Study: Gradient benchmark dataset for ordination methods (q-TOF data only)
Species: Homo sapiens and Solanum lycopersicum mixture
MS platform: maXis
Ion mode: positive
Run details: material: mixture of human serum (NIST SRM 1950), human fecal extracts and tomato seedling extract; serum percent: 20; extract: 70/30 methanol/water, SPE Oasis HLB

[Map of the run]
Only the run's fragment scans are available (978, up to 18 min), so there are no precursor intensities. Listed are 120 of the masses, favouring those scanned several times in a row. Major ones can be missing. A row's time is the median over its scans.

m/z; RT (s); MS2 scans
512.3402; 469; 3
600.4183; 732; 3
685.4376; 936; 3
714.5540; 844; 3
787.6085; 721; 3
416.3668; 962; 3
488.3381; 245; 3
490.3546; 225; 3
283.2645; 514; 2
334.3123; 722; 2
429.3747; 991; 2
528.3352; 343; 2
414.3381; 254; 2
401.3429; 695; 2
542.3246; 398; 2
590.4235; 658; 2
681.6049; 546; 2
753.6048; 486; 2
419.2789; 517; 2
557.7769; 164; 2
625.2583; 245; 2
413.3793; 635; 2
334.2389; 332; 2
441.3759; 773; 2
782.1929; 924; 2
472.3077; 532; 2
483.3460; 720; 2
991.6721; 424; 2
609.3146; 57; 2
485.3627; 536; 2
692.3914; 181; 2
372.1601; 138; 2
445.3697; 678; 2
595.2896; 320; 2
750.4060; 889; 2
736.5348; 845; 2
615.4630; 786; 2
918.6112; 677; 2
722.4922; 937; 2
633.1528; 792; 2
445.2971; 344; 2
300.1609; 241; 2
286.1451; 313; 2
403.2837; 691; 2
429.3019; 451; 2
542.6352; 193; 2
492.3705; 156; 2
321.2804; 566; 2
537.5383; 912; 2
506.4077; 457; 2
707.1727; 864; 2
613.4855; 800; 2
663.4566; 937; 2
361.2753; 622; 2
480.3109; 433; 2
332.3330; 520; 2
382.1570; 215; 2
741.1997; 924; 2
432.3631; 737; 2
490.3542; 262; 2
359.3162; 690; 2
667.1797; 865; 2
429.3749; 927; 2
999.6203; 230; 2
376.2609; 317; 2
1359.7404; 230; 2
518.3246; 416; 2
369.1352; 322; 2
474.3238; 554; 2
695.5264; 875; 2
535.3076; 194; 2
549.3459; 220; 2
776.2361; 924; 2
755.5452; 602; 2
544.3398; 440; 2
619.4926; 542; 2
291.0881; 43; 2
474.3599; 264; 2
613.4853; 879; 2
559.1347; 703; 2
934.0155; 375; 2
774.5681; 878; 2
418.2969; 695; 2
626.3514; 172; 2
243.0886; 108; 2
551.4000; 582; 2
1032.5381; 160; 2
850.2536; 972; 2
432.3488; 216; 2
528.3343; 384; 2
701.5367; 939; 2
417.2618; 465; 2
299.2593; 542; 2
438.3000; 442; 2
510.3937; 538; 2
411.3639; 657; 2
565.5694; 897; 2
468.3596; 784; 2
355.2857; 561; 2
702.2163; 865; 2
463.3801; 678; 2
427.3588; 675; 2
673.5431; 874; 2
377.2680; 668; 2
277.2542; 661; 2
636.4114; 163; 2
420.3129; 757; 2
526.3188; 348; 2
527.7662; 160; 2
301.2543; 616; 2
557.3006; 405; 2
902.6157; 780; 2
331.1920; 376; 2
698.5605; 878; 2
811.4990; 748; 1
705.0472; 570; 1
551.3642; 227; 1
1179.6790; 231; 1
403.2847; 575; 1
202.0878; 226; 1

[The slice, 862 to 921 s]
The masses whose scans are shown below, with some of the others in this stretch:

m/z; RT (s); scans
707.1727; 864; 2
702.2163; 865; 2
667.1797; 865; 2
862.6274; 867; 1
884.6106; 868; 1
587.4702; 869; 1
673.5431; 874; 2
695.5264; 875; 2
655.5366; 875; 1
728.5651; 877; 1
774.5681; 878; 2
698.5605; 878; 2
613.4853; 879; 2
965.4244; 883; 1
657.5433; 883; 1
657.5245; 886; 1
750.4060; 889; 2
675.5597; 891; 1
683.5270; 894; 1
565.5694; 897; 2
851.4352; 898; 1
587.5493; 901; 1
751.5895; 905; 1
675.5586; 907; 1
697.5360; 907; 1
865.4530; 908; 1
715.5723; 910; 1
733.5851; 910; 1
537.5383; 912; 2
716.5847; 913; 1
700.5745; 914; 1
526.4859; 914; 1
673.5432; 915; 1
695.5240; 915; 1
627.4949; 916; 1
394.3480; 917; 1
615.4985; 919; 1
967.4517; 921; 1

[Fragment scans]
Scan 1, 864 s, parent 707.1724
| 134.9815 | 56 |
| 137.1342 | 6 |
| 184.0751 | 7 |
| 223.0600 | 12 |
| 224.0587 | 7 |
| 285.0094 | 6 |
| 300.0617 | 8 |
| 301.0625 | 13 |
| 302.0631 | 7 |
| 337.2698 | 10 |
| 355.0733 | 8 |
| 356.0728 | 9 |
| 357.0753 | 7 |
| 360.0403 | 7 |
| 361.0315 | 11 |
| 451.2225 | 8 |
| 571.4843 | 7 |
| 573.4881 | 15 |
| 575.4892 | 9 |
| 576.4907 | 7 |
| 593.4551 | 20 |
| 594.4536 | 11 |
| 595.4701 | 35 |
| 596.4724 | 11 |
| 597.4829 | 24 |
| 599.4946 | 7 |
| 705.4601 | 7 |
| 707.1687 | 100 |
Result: Not annotated.

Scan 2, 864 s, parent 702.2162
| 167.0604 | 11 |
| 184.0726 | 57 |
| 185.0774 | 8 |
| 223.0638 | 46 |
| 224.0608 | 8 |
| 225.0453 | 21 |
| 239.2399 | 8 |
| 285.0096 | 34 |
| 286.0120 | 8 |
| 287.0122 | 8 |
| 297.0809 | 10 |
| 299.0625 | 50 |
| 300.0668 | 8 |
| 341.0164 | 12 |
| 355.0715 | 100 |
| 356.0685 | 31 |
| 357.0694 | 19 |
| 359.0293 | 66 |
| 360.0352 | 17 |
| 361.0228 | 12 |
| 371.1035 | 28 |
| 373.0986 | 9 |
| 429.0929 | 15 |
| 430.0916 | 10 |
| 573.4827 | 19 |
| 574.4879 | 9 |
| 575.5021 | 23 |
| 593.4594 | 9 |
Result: Reads as siloxane background ion.

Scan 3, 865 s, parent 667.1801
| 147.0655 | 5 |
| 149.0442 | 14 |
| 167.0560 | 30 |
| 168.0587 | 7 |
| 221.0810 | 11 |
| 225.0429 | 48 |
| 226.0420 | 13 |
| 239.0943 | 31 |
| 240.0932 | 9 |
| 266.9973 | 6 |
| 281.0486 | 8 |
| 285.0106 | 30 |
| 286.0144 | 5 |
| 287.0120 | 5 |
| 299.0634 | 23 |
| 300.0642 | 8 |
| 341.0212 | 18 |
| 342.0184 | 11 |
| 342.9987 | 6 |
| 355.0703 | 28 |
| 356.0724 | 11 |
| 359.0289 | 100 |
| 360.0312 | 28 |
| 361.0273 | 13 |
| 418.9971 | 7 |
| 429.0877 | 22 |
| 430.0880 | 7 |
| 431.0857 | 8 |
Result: Reads as siloxane background ion.

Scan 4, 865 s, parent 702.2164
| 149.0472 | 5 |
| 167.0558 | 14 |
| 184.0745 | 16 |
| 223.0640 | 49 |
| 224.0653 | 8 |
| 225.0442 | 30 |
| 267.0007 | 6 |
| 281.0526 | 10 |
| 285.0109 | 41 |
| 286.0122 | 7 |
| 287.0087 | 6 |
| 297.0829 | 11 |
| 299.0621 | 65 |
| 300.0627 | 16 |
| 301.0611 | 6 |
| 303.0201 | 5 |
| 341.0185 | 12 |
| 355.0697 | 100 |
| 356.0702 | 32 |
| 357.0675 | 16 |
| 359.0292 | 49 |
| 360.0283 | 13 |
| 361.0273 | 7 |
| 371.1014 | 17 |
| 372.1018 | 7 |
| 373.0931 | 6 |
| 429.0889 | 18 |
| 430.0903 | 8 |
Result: Reads as siloxane background ion.

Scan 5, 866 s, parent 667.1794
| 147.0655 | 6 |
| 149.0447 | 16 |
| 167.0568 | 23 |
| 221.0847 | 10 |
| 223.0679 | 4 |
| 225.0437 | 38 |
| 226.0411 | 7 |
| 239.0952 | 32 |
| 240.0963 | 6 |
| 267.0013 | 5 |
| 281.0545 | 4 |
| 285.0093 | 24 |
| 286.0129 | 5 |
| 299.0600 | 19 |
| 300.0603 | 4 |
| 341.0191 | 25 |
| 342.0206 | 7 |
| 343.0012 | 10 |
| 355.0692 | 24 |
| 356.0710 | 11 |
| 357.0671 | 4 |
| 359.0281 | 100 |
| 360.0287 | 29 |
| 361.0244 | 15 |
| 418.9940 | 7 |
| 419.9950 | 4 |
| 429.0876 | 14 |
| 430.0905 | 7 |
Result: Reads as siloxane background ion.

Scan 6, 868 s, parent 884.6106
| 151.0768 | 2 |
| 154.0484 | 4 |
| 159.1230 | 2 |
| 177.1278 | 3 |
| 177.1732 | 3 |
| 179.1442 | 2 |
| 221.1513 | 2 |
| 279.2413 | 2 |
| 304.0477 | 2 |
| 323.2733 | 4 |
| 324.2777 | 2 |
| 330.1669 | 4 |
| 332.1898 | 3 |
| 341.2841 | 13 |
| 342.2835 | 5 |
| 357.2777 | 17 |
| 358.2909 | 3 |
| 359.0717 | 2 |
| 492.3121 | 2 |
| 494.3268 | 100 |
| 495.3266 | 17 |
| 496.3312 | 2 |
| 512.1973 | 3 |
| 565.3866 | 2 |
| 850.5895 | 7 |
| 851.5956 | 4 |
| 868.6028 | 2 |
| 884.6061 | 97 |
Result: Composition C46H87NNaO13+; not identified further. This ion alone may not settle the call.

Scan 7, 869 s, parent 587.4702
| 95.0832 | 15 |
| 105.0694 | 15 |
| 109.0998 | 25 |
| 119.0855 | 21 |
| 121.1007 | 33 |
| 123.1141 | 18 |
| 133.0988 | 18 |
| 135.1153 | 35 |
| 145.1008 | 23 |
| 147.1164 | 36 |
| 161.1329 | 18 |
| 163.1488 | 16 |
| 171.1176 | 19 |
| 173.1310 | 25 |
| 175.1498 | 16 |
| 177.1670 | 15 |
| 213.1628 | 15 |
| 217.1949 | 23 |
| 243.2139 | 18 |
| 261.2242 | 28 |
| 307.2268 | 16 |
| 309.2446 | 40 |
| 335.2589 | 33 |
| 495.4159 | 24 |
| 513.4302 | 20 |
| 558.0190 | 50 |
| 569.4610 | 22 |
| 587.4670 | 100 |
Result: Composition C37H63O5+; not identified further. This scan alone may not settle the call.

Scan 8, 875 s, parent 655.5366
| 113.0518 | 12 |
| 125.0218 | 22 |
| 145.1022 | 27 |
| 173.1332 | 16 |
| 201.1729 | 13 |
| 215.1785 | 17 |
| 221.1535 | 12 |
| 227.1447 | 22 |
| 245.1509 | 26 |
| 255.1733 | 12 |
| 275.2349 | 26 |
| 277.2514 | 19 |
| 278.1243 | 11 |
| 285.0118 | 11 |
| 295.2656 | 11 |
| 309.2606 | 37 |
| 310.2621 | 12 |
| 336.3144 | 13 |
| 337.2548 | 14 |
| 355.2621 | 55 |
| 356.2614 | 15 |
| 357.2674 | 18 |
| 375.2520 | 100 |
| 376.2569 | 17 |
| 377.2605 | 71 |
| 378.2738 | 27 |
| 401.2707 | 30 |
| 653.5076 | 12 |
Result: Ion formula probably C42H71O5+. This scan alone may not settle the call.

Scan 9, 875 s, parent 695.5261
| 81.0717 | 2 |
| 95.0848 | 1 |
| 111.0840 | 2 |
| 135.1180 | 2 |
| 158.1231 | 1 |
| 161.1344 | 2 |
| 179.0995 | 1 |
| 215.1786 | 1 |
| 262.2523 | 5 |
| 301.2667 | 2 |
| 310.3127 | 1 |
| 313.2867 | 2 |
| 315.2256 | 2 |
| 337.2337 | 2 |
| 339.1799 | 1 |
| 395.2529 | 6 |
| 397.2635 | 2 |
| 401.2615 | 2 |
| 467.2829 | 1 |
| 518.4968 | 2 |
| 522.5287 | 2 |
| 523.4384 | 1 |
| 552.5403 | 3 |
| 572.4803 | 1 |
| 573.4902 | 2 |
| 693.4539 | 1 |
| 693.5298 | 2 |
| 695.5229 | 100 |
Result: Ion formula probably C42H72NaO6+. This scan alone may not settle the call.

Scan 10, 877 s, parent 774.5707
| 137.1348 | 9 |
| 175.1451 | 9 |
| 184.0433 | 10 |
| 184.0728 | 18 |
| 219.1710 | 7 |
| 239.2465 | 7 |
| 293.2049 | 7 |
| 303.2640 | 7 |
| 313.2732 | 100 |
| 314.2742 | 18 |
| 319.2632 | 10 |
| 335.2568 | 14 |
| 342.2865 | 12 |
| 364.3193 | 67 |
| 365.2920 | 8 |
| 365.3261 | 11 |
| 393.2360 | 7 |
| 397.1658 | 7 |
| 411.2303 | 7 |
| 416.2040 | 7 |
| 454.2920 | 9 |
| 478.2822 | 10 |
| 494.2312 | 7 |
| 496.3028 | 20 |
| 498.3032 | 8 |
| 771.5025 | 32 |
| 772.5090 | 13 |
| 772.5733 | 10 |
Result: Ion formula probably C42H81NO9P+. This scan alone may not settle the call.
Fragment ions: 184.0728: C5H15NO4P+; 313.2732: C19H37O3+; 319.2632: C21H35O2+; 335.2568: C21H35O3+; 365.2920: C19H41O6+; 454.2920: C21H45NO7P+; 496.3028: C23H47NO8P+

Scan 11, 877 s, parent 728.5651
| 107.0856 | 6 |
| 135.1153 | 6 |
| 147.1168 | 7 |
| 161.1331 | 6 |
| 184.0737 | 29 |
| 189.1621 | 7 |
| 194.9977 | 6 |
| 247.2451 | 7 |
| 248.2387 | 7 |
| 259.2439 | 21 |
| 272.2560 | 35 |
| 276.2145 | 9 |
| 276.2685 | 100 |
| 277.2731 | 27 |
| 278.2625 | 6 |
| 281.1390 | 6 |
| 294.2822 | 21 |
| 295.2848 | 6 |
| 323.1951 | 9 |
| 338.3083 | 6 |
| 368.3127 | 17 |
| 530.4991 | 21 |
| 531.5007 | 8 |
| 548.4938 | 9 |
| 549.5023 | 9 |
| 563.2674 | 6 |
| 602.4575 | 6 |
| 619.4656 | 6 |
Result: Probably HexCer 35:2;O3, C41H77NO9, as [M+H]+.
Fragment ions: 107.0856: C8H11+; 147.1168: C11H15+; 161.1331: C12H17+; 248.2387: C17H30N+; 259.2439: C19H31+; 276.2685: C19H34N+; 281.1390: C15H21O5+; 549.5023: C39H65O+

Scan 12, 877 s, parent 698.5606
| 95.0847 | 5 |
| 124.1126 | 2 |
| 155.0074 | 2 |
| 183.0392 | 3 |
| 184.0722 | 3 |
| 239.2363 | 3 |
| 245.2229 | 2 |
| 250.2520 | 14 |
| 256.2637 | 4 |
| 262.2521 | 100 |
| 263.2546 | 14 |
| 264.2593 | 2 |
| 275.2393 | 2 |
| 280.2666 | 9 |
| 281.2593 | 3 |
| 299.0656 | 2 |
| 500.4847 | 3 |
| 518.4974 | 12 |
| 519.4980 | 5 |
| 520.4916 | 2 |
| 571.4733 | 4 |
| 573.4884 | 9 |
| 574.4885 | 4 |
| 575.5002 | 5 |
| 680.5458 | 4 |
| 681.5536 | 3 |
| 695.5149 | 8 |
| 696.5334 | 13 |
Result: A weak lead: HexCer 34:2;O2, C40H75NO8, [M+H]+.
Fragment ions: 250.2520: C17H32N+; 256.2637: C16H34NO+; 262.2521: C18H32N+; 571.4733: C37H63O4+; 573.4884: C37H65O4+

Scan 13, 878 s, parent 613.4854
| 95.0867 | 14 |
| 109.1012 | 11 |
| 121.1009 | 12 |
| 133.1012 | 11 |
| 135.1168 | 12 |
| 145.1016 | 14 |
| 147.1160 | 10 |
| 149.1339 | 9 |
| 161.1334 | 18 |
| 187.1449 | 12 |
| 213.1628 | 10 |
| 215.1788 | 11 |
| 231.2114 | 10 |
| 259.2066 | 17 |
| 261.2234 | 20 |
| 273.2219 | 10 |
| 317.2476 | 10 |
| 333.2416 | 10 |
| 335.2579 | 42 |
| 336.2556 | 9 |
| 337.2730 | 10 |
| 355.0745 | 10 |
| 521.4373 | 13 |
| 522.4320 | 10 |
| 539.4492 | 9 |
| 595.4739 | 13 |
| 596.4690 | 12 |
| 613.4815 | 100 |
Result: Likely formula C39H64O5 ([M+H]+, ion C39H65O5+). Class: Glycerolipids.
Fragment ions: 95.0867: C7H11+; 109.1012: C8H13+; 121.1009: C9H13+; 133.1012: C10H13+; 135.1168: C10H15+; 145.1016: C11H13+; 161.1334: C12H17+; 215.1788: C16H23+; 231.2114: C17H27+; 259.2066: C18H27O+; 273.2219: C19H29O+; 317.2476: C21H33O2+; 333.2416: C21H33O3+; 335.2579: C21H35O3+; 337.2730: C21H37O3+; 521.4373: C36H57O2+ (C3H8O3 lost); 539.4492: C36H59O3+ (C3H6O2 lost); 595.4739: C39H63O4+ (H2O lost); 613.4815: C39H65O5+ precursor

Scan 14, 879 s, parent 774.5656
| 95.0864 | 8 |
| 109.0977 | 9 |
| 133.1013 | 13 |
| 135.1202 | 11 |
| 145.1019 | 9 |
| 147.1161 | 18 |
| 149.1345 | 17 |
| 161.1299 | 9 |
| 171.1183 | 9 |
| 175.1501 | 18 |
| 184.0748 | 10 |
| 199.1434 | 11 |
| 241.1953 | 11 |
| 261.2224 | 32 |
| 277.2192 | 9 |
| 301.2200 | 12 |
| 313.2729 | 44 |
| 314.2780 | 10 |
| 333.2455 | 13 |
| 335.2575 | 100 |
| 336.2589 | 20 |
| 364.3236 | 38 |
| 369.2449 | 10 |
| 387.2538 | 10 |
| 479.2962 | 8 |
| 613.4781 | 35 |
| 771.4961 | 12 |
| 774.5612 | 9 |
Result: Ion formula probably C42H81NO9P+. Class: Glycerophospholipids.
Fragment ions: 95.0864: C7H11+; 133.1013: C10H13+; 145.1019: C11H13+; 241.1953: C18H25+; 261.2224: C18H29O+; 313.2729: C19H37O3+; 333.2455: C24H31N+•; 335.2575: C21H35O3+; 364.3236: C23H42NO2+; 369.2449: C24H33O3+; 387.2538: C24H35O4+; 774.5612: C42H81NO9P+ precursor

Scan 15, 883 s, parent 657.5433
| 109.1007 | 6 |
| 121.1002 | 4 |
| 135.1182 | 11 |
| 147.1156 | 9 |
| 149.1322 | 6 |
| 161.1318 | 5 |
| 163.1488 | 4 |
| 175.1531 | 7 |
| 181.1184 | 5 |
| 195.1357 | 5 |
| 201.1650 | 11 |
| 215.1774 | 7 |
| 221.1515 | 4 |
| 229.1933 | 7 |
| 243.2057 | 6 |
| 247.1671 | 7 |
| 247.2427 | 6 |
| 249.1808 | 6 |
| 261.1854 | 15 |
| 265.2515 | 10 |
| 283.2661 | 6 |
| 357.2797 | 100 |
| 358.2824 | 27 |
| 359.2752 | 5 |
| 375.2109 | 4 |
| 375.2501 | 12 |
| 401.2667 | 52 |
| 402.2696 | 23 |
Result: Fragments with one fitting formula: 149.1322 C11H17+, 109.1007 C8H13+.

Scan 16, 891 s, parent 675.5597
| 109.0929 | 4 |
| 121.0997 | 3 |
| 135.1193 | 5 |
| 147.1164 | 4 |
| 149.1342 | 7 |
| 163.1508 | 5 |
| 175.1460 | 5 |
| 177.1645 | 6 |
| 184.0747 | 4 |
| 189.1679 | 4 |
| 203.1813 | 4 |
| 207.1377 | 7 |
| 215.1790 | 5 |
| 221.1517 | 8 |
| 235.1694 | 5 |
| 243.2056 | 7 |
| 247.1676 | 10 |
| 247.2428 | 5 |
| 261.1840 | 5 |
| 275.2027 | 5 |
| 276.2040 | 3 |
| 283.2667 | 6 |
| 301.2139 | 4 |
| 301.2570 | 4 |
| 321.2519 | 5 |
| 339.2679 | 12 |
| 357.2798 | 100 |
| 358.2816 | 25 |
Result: Ion formula probably C42H75O6+. This scan alone may not settle the call.
Fragment ions: 177.1645: C13H21+; 207.1377: C13H19O2+; 215.1790: C16H23+; 235.1694: C15H23O2+; 247.2428: C18H31+; 261.1840: C17H25O2+; 339.2679: C24H35O+; 357.2798: C24H37O2+

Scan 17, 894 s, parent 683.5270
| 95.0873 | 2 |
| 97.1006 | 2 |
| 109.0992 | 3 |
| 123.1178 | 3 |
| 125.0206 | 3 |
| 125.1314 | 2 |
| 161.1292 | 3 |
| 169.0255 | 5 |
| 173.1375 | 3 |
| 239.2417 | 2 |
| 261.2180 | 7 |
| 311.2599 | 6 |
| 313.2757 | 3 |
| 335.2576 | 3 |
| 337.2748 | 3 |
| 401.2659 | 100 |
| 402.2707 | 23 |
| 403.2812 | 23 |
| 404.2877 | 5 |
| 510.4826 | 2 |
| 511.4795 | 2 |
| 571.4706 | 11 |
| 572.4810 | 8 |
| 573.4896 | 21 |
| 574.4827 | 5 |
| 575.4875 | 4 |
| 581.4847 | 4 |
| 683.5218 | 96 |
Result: Ion formula probably C43H71O6+. This scan alone may not settle the call.

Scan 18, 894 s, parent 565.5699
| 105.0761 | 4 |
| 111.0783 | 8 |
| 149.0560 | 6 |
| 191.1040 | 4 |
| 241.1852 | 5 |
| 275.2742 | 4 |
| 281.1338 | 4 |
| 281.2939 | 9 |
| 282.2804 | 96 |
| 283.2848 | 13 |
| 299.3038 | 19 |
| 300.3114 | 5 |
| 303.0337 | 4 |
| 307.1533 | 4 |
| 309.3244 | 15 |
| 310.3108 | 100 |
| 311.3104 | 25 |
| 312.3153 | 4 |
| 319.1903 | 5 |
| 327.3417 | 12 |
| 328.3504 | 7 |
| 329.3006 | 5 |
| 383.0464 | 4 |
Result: Likely N-[2-(hexadecanoylamino)ethyl]octadecanamide, CCCCCCCCCCCCCCCCCC(=O)NCCNC(=O)CCCCCCCCCCCCCCC or a close isomer (C36H72N2O2, [M+H]+). Class: Fatty Acyls. This scan alone may not settle the call.
Fragment ions: 282.2804: C18H36NO+; 310.3108: C20H40NO+

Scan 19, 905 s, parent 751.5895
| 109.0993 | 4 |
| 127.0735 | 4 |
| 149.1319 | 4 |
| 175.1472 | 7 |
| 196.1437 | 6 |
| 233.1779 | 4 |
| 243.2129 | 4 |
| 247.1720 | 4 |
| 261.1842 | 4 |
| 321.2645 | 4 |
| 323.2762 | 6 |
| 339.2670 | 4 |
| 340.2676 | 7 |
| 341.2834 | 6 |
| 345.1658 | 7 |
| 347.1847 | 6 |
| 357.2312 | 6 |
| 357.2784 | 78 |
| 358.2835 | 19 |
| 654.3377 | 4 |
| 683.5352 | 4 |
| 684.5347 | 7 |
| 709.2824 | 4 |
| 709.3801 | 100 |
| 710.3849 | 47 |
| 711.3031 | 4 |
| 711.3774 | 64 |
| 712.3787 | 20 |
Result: Ion formula probably C48H79O6+. This scan alone may not settle the call. Much of the strong signal is not assigned to this ion.

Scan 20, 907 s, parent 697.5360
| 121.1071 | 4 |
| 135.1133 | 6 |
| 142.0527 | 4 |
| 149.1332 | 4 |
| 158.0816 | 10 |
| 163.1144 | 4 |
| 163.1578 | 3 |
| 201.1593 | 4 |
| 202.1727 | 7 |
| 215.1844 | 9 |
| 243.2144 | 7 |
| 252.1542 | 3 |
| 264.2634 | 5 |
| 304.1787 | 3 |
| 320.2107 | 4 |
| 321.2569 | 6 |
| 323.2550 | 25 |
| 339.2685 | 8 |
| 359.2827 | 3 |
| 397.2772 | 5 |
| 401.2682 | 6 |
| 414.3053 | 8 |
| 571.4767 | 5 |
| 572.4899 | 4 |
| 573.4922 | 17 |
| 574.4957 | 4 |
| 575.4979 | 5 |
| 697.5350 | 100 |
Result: Fragments with one fitting formula: 158.0816 C7H12NO3+, 149.1332 C11H17+.

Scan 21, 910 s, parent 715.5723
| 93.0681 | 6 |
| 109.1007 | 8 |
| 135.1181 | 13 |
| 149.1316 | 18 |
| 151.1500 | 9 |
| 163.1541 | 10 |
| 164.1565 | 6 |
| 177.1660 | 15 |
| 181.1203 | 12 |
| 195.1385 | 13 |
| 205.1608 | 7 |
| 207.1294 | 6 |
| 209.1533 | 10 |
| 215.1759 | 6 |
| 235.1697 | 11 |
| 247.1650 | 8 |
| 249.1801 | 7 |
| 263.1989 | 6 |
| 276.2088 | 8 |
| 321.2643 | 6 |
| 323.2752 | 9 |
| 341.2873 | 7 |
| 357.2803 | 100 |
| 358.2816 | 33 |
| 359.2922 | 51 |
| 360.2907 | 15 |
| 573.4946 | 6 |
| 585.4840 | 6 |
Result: Fragments with one fitting formula: 109.1007 C8H13+.

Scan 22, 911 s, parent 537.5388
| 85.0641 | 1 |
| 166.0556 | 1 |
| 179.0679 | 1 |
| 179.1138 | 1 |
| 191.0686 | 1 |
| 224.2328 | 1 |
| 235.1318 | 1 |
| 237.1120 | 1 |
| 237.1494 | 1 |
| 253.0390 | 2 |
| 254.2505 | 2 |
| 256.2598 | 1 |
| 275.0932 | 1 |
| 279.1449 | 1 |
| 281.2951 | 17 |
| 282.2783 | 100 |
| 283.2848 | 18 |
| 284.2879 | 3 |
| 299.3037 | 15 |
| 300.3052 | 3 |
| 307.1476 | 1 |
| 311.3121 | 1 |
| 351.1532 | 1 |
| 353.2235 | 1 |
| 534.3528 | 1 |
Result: Tentatively N-[2-(hexadecanoylamino)ethyl]hexadecanamide, CCCCCCCCCCCCCCCC(=O)NCCNC(=O)CCCCCCCCCCCCCCC or a related isomer (C34H68N2O2, [M+H]+). Class: Fatty Acyls. This scan alone may not settle the call.
Fragment ions: 281.2951: C18H37N2+; 282.2783: C18H36NO+

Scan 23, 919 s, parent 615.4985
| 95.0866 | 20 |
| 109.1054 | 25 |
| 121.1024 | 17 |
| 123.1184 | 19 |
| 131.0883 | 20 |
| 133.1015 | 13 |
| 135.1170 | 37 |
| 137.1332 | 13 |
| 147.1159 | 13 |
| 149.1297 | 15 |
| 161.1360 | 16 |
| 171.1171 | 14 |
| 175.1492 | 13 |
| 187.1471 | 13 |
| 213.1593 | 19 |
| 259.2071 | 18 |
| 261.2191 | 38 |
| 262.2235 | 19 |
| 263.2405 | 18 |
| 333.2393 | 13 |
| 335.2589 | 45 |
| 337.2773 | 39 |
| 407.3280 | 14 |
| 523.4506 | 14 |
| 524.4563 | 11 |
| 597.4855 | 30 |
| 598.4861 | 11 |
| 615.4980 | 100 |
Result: Composition C39H67O5+; not identified further. This scan alone may not settle the call.

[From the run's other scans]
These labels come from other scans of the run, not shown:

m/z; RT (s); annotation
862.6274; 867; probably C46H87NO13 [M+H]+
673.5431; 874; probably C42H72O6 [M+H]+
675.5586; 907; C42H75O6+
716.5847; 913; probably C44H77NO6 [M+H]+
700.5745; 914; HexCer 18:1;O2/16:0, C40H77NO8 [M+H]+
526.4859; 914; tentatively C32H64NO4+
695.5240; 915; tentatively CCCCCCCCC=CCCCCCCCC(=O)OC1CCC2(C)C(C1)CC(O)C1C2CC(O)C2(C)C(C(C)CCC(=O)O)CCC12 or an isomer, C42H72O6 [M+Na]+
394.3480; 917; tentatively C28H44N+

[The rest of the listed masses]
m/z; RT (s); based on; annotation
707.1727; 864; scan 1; unassigned
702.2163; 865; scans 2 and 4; probably a siloxane background ion
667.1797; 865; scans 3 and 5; probably a siloxane background ion
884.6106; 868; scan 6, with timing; probably [M+Na]+ of the molecule that gives 862.6274 (C46H87NO13)
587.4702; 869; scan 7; probably C37H63O5+
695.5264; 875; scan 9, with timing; probably [M+Na]+ of the molecule that gives 673.5431 (C42H72O6)
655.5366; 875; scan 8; tentatively C42H71O5+
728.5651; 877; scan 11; likely HexCer 35:2;O3, C41H77NO9 [M+H]+
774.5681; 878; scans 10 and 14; tentatively C42H81NO9P+
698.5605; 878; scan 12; tentatively HexCer 34:2;O2, C40H75NO8 [M+H]+
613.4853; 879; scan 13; probably C39H64O5 [M+H]+
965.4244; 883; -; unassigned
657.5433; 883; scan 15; unassigned
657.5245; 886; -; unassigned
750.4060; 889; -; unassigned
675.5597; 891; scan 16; tentatively C42H75O6+
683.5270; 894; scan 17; tentatively C43H71O6+
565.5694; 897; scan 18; likely N-[2-(hexadecanoylamino)ethyl]octadecanamide or an isomer, C36H72N2O2 [M+H]+, usually a lab contaminant
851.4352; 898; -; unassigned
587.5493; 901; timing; probably [M+Na]+ of the molecule that gives 565.5694 (likely N-[2-(hexadecanoylamino)ethyl]octadecanamide or an isomer), usually a lab contaminant
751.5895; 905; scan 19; tentatively C48H79O6+ (the spectrum may be mixed)
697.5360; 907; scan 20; unassigned
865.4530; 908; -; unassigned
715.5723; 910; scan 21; unassigned
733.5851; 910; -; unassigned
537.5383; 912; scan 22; tentatively N-[2-(hexadecanoylamino)ethyl]hexadecanamide or an isomer, C34H68N2O2 [M+H]+, usually a lab contaminant
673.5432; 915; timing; probably [M+H]+ of the molecule that gives 695.5240 (C42H72O6)
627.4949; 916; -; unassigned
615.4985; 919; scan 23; probably C39H67O5+
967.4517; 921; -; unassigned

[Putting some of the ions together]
- At 867 s, 2 masses probably come from one molecule, C46H87NO13: 862.6274 [M+H]+ and 884.6106 [M+Na]+.
- At 874 s, 2 masses probably come from one molecule, C42H72O6: 673.5431 [M+H]+ and 695.5264 [M+Na]+.
- At 897 s, 2 masses probably come from one molecule, likely N-[2-(hexadecanoylamino)ethyl]octadecanamide or an isomer (C36H72N2O2), usually a lab contaminant: 565.5694 [M+H]+ and 587.5493 [M+Na]+.
- At 915 s, 2 masses probably come from one molecule, tentatively CCCCCCCCC=CCCCCCCCC(=O)OC1CCC2(C)C(C1)CC(O)C1C2CC(O)C2(C)C(C(C)CCC(=O)O)CCC12 or an isomer (C42H72O6): 695.5240 [M+Na]+ and 673.5432 [M+H]+.